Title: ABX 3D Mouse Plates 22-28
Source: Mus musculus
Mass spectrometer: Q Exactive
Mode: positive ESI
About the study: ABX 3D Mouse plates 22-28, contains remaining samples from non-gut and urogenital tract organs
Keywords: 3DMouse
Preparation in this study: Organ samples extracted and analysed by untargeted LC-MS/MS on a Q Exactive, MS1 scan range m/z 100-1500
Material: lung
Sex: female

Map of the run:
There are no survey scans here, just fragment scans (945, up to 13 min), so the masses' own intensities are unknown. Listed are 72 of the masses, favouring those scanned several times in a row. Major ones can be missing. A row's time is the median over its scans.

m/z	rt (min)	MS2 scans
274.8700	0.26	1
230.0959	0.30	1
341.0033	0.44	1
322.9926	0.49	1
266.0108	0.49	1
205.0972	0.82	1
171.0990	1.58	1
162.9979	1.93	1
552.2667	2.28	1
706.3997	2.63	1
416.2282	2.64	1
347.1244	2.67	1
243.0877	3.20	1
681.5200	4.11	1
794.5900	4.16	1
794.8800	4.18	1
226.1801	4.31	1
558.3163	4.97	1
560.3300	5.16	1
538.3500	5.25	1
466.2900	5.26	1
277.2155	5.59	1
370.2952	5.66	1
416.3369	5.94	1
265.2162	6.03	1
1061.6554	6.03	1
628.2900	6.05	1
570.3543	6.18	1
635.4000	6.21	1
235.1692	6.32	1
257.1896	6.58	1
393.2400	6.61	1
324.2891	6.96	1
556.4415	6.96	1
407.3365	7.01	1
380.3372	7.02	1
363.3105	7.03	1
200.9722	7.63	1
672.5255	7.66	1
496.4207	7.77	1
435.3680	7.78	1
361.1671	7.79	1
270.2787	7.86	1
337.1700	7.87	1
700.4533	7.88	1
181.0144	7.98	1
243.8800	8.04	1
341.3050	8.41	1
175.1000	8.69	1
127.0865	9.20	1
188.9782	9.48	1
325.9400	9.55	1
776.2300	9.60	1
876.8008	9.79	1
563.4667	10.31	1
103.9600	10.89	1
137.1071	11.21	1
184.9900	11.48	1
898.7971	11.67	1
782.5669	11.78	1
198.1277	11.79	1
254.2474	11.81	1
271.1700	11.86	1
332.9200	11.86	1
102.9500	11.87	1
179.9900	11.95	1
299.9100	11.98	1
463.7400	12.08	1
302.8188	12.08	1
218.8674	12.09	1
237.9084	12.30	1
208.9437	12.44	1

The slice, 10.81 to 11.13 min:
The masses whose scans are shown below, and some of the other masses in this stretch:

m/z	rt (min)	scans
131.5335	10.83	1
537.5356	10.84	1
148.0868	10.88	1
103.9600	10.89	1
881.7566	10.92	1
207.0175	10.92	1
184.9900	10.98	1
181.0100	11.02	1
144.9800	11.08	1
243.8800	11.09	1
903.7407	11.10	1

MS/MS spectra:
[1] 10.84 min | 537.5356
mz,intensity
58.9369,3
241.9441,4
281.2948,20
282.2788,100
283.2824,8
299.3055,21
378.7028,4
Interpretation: Tentatively N-[2-(hexadecanoylamino)ethyl]hexadecanamide, CCCCCCCCCCCCCCCC(=O)NCCNC(=O)CCCCCCCCCCCCCCC or a related isomer (C34H68N2O2, [M+H]+). (p = 0.68). Likely class: Fatty Acyls.
Assigned peaks:
281.2948 C18H37N2+
282.2788 C18H36NO+
299.3055 C18H39N2O+

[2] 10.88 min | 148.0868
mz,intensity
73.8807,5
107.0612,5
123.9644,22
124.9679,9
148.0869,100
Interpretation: Composition C8H10N3+; not identified further. This scan alone may not settle the call.

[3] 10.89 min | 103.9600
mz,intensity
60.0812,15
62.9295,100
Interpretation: Likely inorganic or metal-containing ion. This scan alone may not settle the call. (p = 0.78)

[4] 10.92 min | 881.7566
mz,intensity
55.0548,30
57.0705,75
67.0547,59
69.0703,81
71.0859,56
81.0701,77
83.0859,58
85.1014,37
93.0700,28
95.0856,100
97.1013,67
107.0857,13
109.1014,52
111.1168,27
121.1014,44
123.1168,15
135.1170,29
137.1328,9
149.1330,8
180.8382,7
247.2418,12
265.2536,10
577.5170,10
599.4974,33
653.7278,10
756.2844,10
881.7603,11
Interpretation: C55H102NaO6+; most likely C55H102O6 as [M+Na]+. No structure assigned. (p = 0.88). Likely class: Glycerolipids.
Assigned peaks:
55.0548 C4H7+
57.0705 C4H9+
67.0547 C5H7+
69.0703 C5H9+
71.0859 C5H11+
81.0701 C6H9+
83.0859 C6H11+
85.1014 C6H13+
93.0700 C7H9+
95.0856 C7H11+
97.1013 C7H13+
107.0857 C8H11+
109.1014 C8H13+
111.1168 C8H15+
121.1014 C9H13+
123.1168 C9H15+
135.1170 C10H15+
137.1328 C10H17+
149.1330 C11H17+
247.2418 C18H31+
265.2536 C18H33O+
881.7603 C55H102NaO6+ (precursor)

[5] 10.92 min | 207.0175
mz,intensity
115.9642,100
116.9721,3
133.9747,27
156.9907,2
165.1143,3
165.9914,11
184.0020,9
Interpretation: Likely inorganic or metal-containing ion. This scan alone may not settle the call. (p = 0.78)

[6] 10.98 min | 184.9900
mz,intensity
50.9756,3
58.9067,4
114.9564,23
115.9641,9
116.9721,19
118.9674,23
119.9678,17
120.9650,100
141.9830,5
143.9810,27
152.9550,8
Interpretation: Likely inorganic or metal-containing ion. (p = 0.80)

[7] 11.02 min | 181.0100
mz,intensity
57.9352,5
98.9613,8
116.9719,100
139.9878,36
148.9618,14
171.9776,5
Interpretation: Likely inorganic or metal-containing ion. (p = 0.80)

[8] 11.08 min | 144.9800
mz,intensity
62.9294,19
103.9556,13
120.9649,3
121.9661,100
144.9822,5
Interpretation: Likely inorganic or metal-containing ion. This scan alone may not settle the call. (p = 0.78)

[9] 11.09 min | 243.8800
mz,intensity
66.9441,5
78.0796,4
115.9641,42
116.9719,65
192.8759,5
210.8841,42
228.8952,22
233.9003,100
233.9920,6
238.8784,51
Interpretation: Likely inorganic or metal-containing ion. (p = 0.80)

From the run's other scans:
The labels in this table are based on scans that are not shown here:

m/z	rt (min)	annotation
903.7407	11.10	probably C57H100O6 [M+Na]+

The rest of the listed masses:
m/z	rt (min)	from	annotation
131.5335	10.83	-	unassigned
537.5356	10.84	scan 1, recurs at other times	tentatively N-[2-(hexadecanoylamino)ethyl]hexadecanamide or an isomer, C34H68N2O2 [M+H]+, usually a lab contaminant (perhaps background, or a peak's tail)
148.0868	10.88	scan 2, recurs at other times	probably C8H10N3+ (perhaps background, or a peak's tail)
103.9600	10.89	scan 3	probably an inorganic or metal-containing ion
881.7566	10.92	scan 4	probably C55H102O6 [M+Na]+
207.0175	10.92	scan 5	probably an inorganic or metal-containing ion
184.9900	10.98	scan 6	probably an inorganic or metal-containing ion
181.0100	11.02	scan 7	probably an inorganic or metal-containing ion
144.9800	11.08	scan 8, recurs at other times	probably an inorganic or metal-containing ion (perhaps background, or a peak's tail)
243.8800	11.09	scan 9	probably an inorganic or metal-containing ion